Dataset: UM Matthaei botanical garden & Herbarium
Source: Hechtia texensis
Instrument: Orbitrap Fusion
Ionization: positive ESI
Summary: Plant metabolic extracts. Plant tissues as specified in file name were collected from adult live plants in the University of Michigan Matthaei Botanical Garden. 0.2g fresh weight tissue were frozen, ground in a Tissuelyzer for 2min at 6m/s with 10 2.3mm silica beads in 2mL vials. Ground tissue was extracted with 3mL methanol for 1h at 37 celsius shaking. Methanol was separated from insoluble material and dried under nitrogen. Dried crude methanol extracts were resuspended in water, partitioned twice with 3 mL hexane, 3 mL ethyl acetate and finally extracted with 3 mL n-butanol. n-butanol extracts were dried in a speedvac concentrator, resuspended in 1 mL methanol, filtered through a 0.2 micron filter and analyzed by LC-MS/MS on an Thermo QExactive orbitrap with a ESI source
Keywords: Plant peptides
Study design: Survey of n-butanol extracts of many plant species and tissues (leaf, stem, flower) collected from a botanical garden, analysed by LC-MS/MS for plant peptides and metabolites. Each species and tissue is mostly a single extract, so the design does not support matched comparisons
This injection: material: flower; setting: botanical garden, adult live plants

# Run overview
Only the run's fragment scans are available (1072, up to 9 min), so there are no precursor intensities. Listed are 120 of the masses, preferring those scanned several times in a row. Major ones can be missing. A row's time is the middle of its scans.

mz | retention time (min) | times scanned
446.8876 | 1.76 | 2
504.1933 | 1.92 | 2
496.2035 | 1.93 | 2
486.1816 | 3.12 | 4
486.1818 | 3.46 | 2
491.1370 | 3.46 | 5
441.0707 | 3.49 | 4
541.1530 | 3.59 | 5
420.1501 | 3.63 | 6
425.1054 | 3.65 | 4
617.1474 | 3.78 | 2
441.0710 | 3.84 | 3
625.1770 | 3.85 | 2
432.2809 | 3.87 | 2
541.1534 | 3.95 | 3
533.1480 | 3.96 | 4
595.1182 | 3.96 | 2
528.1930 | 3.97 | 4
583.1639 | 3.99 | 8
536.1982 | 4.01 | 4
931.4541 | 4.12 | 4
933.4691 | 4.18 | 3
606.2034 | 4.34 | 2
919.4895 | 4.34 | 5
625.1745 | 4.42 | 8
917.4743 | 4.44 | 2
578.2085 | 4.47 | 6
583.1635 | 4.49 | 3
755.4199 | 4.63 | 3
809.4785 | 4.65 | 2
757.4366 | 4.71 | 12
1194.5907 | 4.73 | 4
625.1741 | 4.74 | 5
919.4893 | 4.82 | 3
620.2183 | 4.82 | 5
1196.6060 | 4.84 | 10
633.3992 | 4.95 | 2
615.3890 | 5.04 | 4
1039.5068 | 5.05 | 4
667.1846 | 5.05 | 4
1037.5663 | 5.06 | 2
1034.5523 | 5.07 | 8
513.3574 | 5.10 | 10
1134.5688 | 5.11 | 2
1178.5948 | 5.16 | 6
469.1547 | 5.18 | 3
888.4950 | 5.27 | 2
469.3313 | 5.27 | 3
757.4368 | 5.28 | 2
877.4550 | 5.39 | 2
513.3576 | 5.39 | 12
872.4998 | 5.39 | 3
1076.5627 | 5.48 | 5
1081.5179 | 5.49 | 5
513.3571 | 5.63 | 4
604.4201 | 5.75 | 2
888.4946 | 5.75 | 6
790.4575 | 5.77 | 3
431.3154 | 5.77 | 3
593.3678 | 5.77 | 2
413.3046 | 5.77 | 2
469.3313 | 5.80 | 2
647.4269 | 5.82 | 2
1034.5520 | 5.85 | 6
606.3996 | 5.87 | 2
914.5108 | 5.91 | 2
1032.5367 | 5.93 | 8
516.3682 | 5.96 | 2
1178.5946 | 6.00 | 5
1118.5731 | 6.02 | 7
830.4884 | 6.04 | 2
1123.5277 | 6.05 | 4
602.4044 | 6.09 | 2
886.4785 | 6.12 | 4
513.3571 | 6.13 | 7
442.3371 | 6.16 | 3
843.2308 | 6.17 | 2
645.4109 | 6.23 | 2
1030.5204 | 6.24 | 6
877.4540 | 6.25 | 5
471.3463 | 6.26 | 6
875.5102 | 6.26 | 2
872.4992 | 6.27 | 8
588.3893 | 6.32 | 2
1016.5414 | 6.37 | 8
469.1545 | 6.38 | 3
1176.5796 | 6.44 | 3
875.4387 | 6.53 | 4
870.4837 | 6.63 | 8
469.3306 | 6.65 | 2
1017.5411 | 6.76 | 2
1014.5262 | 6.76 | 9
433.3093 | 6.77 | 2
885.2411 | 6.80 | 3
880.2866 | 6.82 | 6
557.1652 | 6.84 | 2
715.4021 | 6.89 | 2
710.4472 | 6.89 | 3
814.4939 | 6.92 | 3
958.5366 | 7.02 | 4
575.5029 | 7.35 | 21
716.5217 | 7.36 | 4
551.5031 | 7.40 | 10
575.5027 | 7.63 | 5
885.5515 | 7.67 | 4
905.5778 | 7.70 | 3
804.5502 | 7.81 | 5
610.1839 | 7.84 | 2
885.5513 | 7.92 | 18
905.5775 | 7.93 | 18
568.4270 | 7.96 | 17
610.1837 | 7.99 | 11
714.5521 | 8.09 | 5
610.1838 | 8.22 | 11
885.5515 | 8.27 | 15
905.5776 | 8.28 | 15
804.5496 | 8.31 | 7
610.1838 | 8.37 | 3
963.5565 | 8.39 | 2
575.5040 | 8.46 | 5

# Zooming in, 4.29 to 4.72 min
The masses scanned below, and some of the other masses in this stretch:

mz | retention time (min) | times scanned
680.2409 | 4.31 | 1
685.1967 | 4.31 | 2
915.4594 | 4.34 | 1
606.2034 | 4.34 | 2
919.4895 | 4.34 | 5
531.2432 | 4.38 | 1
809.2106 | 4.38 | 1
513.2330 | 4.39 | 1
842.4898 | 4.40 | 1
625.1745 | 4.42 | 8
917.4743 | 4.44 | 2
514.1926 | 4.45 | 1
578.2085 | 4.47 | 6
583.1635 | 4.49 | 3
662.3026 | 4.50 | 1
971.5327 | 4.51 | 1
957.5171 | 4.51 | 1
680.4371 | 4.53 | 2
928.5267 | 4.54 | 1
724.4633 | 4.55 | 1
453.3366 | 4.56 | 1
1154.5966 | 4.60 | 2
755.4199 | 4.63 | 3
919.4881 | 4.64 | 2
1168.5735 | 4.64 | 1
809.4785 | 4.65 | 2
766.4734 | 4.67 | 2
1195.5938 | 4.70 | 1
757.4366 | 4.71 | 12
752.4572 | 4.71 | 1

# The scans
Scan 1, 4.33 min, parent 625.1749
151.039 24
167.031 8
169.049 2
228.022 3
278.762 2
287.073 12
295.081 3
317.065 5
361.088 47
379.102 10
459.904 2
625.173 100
Likely formula C26H34O16 ([M+Na]+, ion C26H34NaO16+). Likely class: Cinnamic acids and derivatives.
Structure candidates for C26H34O16 [M+Na]+, most likely first: COc1cc(C=CC(=O)OC2C(O)C(CO)OC2(CO)OC2OC(COC(C)=O)C(OC(C)=O)C(O)C2O)ccc1O (in silico) (6%); COc1cc(C=CC(=O)OC2C(O)C(CO)OC2(CO)OC2OC(COC(C)=O)C(O)C(OC(C)=O)C2O)ccc1O (in silico) (5%); COc1cc(C=CC(=O)OC2C(O)C(CO)OC2(CO)OC2OC(COC(C)=O)C(O)C(O)C2OC(C)=O)ccc1O (in silico) (5%); something else (84%)

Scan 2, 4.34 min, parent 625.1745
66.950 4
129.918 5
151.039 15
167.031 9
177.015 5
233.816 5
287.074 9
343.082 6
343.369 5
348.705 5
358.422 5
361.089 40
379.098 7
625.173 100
Likely formula C26H34O16 ([M+Na]+, ion C26H34NaO16+). Likely class: Cinnamic acids and derivatives.
Structure candidates for C26H34O16 [M+Na]+, most likely first: COc1cc(C=CC(=O)OC2C(O)C(CO)OC2(CO)OC2OC(COC(C)=O)C(OC(C)=O)C(O)C2O)ccc1O (in silico) (6%); COc1cc(C=CC(=O)OC2C(O)C(CO)OC2(CO)OC2OC(COC(C)=O)C(O)C(OC(C)=O)C2O)ccc1O (in silico) (5%); COc1cc(C=CC(=O)OC2C(O)C(CO)OC2(CO)OC2OC(COC(C)=O)C(O)C(O)C2OC(C)=O)ccc1O (in silico) (5%); something else (84%)

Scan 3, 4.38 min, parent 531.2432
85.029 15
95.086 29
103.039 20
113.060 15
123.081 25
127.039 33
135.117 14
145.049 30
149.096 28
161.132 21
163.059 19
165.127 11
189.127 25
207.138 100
Precursor loses C12H20O10 to 207.138. Likely formula C25H38O12 ([M+H]+, ion C25H39O12+).

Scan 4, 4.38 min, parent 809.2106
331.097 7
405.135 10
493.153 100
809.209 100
Likely formula C34H42O21 ([M+Na]+, ion C34H42NaO21+). Likely class: Flavonoids.
Structure candidates for C34H42O21 [M+Na]+, most likely first: COc1cc(-c2oc3cc(O)cc(O)c3c(=O)c2OC2OC(COC3OC(C)C(O)C(OC4OC(CO)C(O)C(O)C4O)C3O)C(O)C(O)C2O)ccc1O (27%); Isorhamnetin 3-(4Rha-galactosylrobinobioside), COc1cc(-c2oc3cc(O)cc(O)c3c(=O)c2OC2OC(COC3OC(C)C(OC4OC(CO)C(O)C(O)C4O)C(O)C3O)C(O)C(O)C2O)ccc1O (10%); COc1cc(-c2oc3cc(O)cc(O)c3c(=O)c2OC2OC(COC3OC(C)C(O)C(O)C3O)C(OC3OC(CO)C(O)C(O)C3O)C(O)C2O)ccc1O (8%); something else (55%)

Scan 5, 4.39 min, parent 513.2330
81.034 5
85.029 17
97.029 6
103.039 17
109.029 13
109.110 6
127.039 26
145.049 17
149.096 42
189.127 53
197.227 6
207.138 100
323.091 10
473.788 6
Elutes with scan 3, and together they fit one molecule, C25H38O12, as [M+H]+ there and [M+H-H2O]+ here. So this ion is probably C25H37O11+.

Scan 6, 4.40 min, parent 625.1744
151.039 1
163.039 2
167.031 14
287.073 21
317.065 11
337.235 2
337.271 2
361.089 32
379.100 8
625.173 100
Likely formula C26H34O16 ([M+Na]+, ion C26H34NaO16+).
Structure candidates for C26H34O16 [M+Na]+, most likely first: COc1cc(C=CC(=O)OC2C(O)C(CO)OC2(CO)OC2OC(COC(C)=O)C(OC(C)=O)C(O)C2O)ccc1O (in silico) (6%); COc1cc(C=CC(=O)OC2C(O)C(CO)OC2(CO)OC2OC(COC(C)=O)C(O)C(OC(C)=O)C2O)ccc1O (in silico) (5%); COc1cc(C=CC(=O)OC2C(O)C(CO)OC2(CO)OC2OC(COC(C)=O)C(O)C(O)C2OC(C)=O)ccc1O (in silico) (5%); something else (84%)

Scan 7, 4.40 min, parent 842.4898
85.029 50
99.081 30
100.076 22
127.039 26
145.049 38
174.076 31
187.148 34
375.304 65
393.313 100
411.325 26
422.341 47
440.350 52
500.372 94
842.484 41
Ion formula probably C43H72NO15+.

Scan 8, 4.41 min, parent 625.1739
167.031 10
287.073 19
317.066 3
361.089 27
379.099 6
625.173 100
Likely formula C26H34O16 ([M+Na]+, ion C26H34NaO16+).
Structure candidates for C26H34O16 [M+Na]+, most likely first: COc1cc(C=CC(=O)OC2C(O)C(CO)OC2(CO)OC2OC(COC(C)=O)C(OC(C)=O)C(O)C2O)ccc1O (in silico) (6%); COc1cc(C=CC(=O)OC2C(O)C(CO)OC2(CO)OC2OC(COC(C)=O)C(O)C(OC(C)=O)C2O)ccc1O (in silico) (5%); COc1cc(C=CC(=O)OC2C(O)C(CO)OC2(CO)OC2OC(COC(C)=O)C(O)C(O)C2OC(C)=O)ccc1O (in silico) (5%); something else (84%)

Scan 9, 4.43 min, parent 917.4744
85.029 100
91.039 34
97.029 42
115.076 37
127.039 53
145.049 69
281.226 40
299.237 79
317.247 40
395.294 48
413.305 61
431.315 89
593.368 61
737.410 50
Precursor loses C6H12O6 to 737.410, C12H20O10 to 593.368. [M+H]+ of C45H72O19; a weak lead is CC1CCC2(OC1)OC1CC3C4CCC5CC(OC6OC(CO)C(OC7OC(CO)C(OC8OC(CO)C(O)C(O)C8O)C(O)C7O)C(O)C6O)CCC5(C)C4CC(=O)C3(C)C1C2C or something close to it.

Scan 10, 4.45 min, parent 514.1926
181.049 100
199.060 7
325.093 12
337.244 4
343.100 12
[M+NH4]+ of C23H28O12; a weak lead is COc1cc(CO)ccc1OC1OC(COC(=O)c2cc(OC)c(O)c(OC)c2)C(O)C(O)C1O or something close to it.

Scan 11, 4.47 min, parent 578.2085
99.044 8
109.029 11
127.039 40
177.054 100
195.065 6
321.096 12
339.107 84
[M+NH4]+ of C24H32O15; a weak lead is COc1cc(C=CC(=O)OCC2OC(CO)(OC3OC(COC(C)=O)C(O)C(O)C3O)C(O)C2O)ccc1O or something close to it. Likely class: Cinnamic acids and derivatives.
Structure candidates for C24H32O15 [M+NH4]+, most likely first: COc1cc(C=CC(=O)OCC2OC(CO)(OC3OC(COC(C)=O)C(O)C(O)C3O)C(O)C2O)ccc1O (23%); something else (77%)

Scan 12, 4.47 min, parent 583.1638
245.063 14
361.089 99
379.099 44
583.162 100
Appears at about the same time as scan 11, and together they fit one molecule, C24H32O15, as [M+NH4]+ there and [M+Na]+ here. Without that clue: [M+Na]+ of C24H32O15; a weak lead is COc1cc(C=CC(=O)OC2C(O)C(CO)OC2(CO)OC2OC(COC(C)=O)C(O)C(O)C2O)ccc1O or something close to it. Likely class: Cinnamic acids and derivatives.
Structure candidates for C24H32O15 [M+Na]+, most likely first: COc1cc(C=CC(=O)OC2C(O)C(CO)OC2(CO)OC2OC(COC(C)=O)C(O)C(O)C2O)ccc1O (18%); COc1cc(C=CC(=O)OCC2OC(CO)(OC3OC(COC(C)=O)C(O)C(O)C3O)C(O)C2O)ccc1O (9%); COc1cc(C=CC(=O)OC2C(O)C(CO)OC2(CO)OC2OC(CO)C(O)C(O)C2OC(C)=O)ccc1O (in silico) (6%); something else (67%)

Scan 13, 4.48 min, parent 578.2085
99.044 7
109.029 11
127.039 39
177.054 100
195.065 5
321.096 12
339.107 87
[M+NH4]+ of C24H32O15; a weak lead is COc1cc(C=CC(=O)OCC2OC(CO)(OC3OC(COC(C)=O)C(O)C(O)C3O)C(O)C2O)ccc1O or something close to it. Likely class: Cinnamic acids and derivatives.
Structure candidates for C24H32O15 [M+NH4]+, most likely first: COc1cc(C=CC(=O)OCC2OC(CO)(OC3OC(COC(C)=O)C(O)C(O)C3O)C(O)C2O)ccc1O (23%); something else (77%)

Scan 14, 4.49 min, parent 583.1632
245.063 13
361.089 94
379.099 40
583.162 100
Appears at about the same time as scan 11, and together they fit one molecule, C24H32O15, as [M+NH4]+ there and [M+Na]+ here. From this scan alone: [M+Na]+ of C24H32O15; a weak lead is COc1cc(C=CC(=O)OC2C(O)C(CO)OC2(CO)OC2OC(COC(C)=O)C(O)C(O)C2O)ccc1O or something close to it. Likely class: Cinnamic acids and derivatives.
Structure candidates for C24H32O15 [M+Na]+, most likely first: COc1cc(C=CC(=O)OC2C(O)C(CO)OC2(CO)OC2OC(COC(C)=O)C(O)C(O)C2O)ccc1O (18%); COc1cc(C=CC(=O)OCC2OC(CO)(OC3OC(COC(C)=O)C(O)C(O)C3O)C(O)C2O)ccc1O (9%); COc1cc(C=CC(=O)OC2C(O)C(CO)OC2(CO)OC2OC(CO)C(O)C(O)C2OC(C)=O)ccc1O (in silico) (6%); something else (67%)

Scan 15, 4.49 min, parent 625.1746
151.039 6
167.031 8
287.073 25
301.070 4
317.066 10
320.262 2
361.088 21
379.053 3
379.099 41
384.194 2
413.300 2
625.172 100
Likely formula C26H34O16 ([M+Na]+, ion C26H34NaO16+). Likely class: Cinnamic acids and derivatives.

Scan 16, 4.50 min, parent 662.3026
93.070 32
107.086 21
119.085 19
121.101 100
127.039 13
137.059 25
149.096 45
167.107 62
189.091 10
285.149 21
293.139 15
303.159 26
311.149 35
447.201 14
Likely formula C30H44O15 ([M+NH4]+, ion C30H48NO15+). Likely class: Saccharolipids.

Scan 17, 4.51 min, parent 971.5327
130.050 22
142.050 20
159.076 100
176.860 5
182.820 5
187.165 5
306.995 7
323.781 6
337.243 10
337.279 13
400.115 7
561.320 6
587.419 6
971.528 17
Fragments with one fitting formula: 159.076 C6H11N2O3+, 142.050 C6H8NO3+, 130.050 C5H8NO3+. Formula: undetermined. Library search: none.

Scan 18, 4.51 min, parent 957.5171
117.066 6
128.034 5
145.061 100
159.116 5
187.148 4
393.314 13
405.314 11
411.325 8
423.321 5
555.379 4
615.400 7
Fragments with one fitting formula: 145.061 C5H9N2O3+, 117.066 C4H9N2O2+. Formula: undetermined. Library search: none.

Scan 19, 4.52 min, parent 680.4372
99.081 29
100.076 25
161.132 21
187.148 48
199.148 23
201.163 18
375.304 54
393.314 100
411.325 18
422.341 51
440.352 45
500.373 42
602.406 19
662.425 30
Precursor loses H2O to 662.425, C6H12O6 to 500.373. Ion formula probably C37H62NO10+.

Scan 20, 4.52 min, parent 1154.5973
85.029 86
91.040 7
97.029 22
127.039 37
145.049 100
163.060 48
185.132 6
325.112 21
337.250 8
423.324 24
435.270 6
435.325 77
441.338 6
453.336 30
Likely formula C54H88O25 ([M+NH4]+, ion C54H92NO25+). Likely class: Prenol lipids.

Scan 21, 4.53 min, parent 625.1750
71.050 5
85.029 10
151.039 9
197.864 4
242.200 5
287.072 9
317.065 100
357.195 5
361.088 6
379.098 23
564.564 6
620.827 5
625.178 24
Composition C28H33O16+; not identified further.

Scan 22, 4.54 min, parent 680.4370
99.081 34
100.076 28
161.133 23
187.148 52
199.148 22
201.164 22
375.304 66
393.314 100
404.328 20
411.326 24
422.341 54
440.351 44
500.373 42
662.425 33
Ion formula probably C37H62NO10+.

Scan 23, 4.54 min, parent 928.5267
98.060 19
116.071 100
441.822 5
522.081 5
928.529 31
Ion formula probably C47H78NO17+.
Structure candidates for C47H77NO17 [M+H]+, most likely first: CCC1OC(=O)CC(O)C(C)C(OC2OC(C)C(OC3CCC(O)C(C)O3)C(N(C)C)C2OC(C)=O)C(CC=O)CC(C)C(=O)C=CC(C)=CC1COC1OC(C)C(O)C(OC)C1OC (in silico) (10%); something else (90%)

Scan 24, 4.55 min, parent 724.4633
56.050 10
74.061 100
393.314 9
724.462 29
Fragments with one fitting formula: 74.061 C3H8NO+, 56.050 C3H6N+. Ranked ion formulas (unconfirmed): C39H66NO11+, score 0.59. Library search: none.

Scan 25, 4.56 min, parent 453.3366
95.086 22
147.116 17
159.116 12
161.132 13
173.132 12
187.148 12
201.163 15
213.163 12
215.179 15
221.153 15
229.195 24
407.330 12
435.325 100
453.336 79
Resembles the [M+H-H2O]+ spectrum of Maslinic acid (CC1(C)CCC2(C(=O)O)CCC3(C)C(=CCC4C5(C)CC(O)C(O)C(C)(C)C5CCC43C)C2C1, m/z 455.3520); the precursor differs by -H2. Ion formula C30H45O3+. Treat the relationship as a lead only.

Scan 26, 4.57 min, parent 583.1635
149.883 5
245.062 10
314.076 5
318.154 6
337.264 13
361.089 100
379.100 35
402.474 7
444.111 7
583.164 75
Appears at about the same time as scan 11, and the two masses fit one molecule, C24H32O15, as [M+NH4]+ there and [M+Na]+ here. Going by this scan only: [M+Na]+ of C24H32O15; a weak lead is COc1cc(C=CC(=O)OC2C(O)C(CO)OC2(CO)OC2OC(COC(C)=O)C(O)C(O)C2O)ccc1O or something close to it. Likely class: Cinnamic acids and derivatives.
Structure candidates for C24H32O15 [M+Na]+, most likely first: COc1cc(C=CC(=O)OC2C(O)C(CO)OC2(CO)OC2OC(COC(C)=O)C(O)C(O)C2O)ccc1O (18%); COc1cc(C=CC(=O)OCC2OC(CO)(OC3OC(COC(C)=O)C(O)C(O)C3O)C(O)C2O)ccc1O (9%); COc1cc(C=CC(=O)OC2C(O)C(CO)OC2(CO)OC2OC(CO)C(O)C(O)C2OC(C)=O)ccc1O (in silico) (6%); something else (67%)

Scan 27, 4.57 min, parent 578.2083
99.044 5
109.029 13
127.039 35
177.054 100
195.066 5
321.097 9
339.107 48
[M+NH4]+ of C24H32O15; a weak lead is COc1cc(C=CC(=O)OCC2OC(CO)(OC3OC(COC(C)=O)C(O)C(O)C3O)C(O)C2O)ccc1O or something close to it. Likely class: Cinnamic acids and derivatives.
Structure candidates for C24H32O15 [M+NH4]+, most likely first: COc1cc(C=CC(=O)OCC2OC(CO)(OC3OC(COC(C)=O)C(O)C(O)C3O)C(O)C2O)ccc1O (23%); something else (77%)

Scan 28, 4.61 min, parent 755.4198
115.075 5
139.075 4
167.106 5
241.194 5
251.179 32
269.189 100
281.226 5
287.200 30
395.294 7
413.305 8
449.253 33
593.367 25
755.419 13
Composition C39H63O14+; not identified further. Likely class: Steroids and steroid derivatives.

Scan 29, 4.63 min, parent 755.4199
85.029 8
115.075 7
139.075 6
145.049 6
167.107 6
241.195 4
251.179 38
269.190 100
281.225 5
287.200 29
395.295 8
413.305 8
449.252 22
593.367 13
Composition C39H63O14+; not identified further. Likely class: Steroids and steroid derivatives.

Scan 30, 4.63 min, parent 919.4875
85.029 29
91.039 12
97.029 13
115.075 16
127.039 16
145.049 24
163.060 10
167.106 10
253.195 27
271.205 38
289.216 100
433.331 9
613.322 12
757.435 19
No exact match. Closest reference: Protodeltonin, CC(CCC1(O)OC2CC3C4CC=C5CC(OC6OC(CO)C(OC7OC(CO)C(O)C(O)C7O)C(O)C6OC6OC(C)C(O)C(O)C6O)CCC5(C)C4CCC3(C)C2C1C)COC1OC(CO)C(O)C(O)C1O ([M+H]+ 1065.5476), shifted by -146.0579 (-C6H10O4). Ion C45H75O19+, neutral C45H74O19. Treat the relationship as a lead only.

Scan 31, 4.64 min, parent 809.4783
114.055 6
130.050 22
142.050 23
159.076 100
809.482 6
Fragments with one fitting formula: 159.076 C6H11N2O3+, 142.050 C6H8NO3+, 130.050 C5H8NO3+, 114.055 C5H8NO2+. Formula: undetermined. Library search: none.

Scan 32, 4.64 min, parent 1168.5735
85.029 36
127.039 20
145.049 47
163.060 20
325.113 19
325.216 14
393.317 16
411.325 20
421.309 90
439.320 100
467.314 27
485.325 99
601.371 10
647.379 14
Likely formula C54H86O26 ([M+NH4]+, ion C54H90NO26+).
Structure candidates for C54H86O26 [M+NH4]+, most likely first: CC1(C)CCC2(C(=O)OC3OC(COC4OC(CO)C(O)C(O)C4OC4OC(CO)C(O)C(O)C4O)C(O)C(OC4OC(CO)C(O)C(O)C4O)C3O)C(O)CC3(C)C(=CCC4C5(C)CCC(O)C(C)(C(=O)O)C5CCC43C)C2C1 (21%); CC1(C)CCC2(C(=O)OC3OC(COC4OC(COC5OC(CO)C(O)C(O)C5O)C(O)C(O)C4O)C(O)C(OC4OC(CO)C(O)C(O)C4O)C3O)C(O)CC3(C)C(=CCC4C5(C)CCC(O)C(C)(C(=O)O)C5CCC43C)C2C1 (18%); CC1(CO)CCC2(C(=O)OC3OC(COC4OC(CO)C(O)C(O)C4O)C(O)C(OC4OC(CO)C(O)C(O)C4O)C3O)CCC3(C)C(=CCC4C5(C)CCC(OC6OC(CO)C(O)C(O)C6O)C(C)(C(=O)O)C5CCC43C)C2C1 (10%); Dianversicoside f, CC1(C)CCC2(C(=O)OC3OC(COC4OC(CO)C(O)C(O)C4OC4OC(CO)C(O)C(O)C4O)C(O)C(O)C3O)C(O)CC3(C)C(=CCC4C5(C)CCC(O)C(C)(C(=O)OC6OC(CO)C(O)C(O)C6O)C5CCC43C)C2C1 (5%); CC1(CO)CCC2(C(=O)OC3OC(COC4OC(CO)C(O)C(O)C4O)C(O)C(O)C3O)CCC3(C)C(=CCC4C5(C)CCC(OC6OC(COC7OC(CO)C(O)C(O)C7O)C(O)C(O)C6O)C(C)(C(=O)O)C5CCC43C)C2C1 (5%); something else (41%)

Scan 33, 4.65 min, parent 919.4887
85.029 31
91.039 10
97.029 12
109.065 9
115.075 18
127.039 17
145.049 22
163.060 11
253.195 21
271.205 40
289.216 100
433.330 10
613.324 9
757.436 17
Composition C45H75O19+; not identified further. Likely class: Steroids and steroid derivatives.

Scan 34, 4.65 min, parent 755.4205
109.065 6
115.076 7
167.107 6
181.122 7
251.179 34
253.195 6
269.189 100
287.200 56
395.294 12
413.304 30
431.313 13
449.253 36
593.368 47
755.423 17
Composition C39H63O14+; not identified further.

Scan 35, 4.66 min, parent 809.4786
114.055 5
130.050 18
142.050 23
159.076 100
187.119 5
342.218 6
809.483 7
Fragments with one fitting formula: 159.076 C6H11N2O3+, 142.050 C6H8NO3+, 130.050 C5H8NO3+, 114.055 C5H8NO2+. Formula: undetermined. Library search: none.

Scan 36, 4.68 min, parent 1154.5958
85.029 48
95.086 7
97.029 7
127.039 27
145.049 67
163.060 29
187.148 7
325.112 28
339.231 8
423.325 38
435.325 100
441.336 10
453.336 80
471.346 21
Likely formula C54H88O25 ([M+NH4]+, ion C54H92NO25+). Likely class: Prenol lipids.

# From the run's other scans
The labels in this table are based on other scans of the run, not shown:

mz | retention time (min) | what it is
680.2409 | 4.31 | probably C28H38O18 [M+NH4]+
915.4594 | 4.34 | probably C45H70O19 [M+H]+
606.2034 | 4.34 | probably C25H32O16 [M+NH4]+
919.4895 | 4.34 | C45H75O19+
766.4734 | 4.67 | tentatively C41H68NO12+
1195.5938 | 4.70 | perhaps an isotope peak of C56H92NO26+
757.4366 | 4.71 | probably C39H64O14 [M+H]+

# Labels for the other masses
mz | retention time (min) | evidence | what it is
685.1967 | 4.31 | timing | probably [M+Na]+ of the molecule that gives 680.2409 (C28H38O18)
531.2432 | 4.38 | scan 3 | probably C25H38O12 [M+H]+
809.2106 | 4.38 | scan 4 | probably C34H42O21 [M+Na]+
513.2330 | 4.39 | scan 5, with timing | probably [M+H-H2O]+ of the molecule that gives 531.2432 (C25H38O12)
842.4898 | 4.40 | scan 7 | tentatively C43H72NO15+
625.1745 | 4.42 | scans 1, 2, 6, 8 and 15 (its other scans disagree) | probably C26H34O16 [M+Na]+
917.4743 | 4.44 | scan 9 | tentatively CC1CCC2(OC1)OC1CC3C4CCC5CC(OC6OC(CO)C(OC7OC(CO)C(OC8OC(CO)C(O)C(O)C8O)C(O)C7O)C(O)C6O)CCC5(C)C4CC(=O)C3(C)C1C2C or an isomer, C45H72O19 [M+H]+
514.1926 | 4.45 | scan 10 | tentatively COc1cc(CO)ccc1OC1OC(COC(=O)c2cc(OC)c(O)c(OC)c2)C(O)C(O)C1O or an isomer, C23H28O12 [M+NH4]+
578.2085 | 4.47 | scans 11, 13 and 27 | tentatively COc1cc(C=CC(=O)OCC2OC(CO)(OC3OC(COC(C)=O)C(O)C(O)C3O)C(O)C2O)ccc1O or an isomer, C24H32O15 [M+NH4]+
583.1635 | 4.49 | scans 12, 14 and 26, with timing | tentatively COc1cc(C=CC(=O)OC2C(O)C(CO)OC2(CO)OC2OC(COC(C)=O)C(O)C(O)C2O)ccc1O or an isomer, C24H32O15 [M+Na]+, though it may just be [M+Na]+ of the molecule that gives 578.2085 (C24H32O15)
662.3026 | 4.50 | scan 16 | probably C30H44O15 [M+NH4]+
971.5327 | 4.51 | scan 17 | unknown
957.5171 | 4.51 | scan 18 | unknown
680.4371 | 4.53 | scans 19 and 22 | tentatively C37H62NO10+
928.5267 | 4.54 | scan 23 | tentatively C47H78NO17+
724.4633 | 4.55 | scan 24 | unknown
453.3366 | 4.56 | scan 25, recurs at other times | C30H45O3+ (perhaps background, or a peak's tail)
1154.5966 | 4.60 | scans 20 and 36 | probably C54H88O25 [M+NH4]+
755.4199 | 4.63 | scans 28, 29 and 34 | C39H63O14+
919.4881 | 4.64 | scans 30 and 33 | probably C45H74O19 [M+H]+
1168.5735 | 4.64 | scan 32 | probably C54H86O26 [M+NH4]+
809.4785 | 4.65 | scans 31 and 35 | unknown
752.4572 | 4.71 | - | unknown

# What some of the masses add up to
- At 4.31 min, 2 masses probably come from one molecule, C28H38O18: 680.2409 [M+NH4]+ and 685.1967 [M+Na]+.
- At 4.38 min, 2 masses probably come from one molecule, C25H38O12: 531.2432 [M+H]+ and 513.2330 [M+H-H2O]+.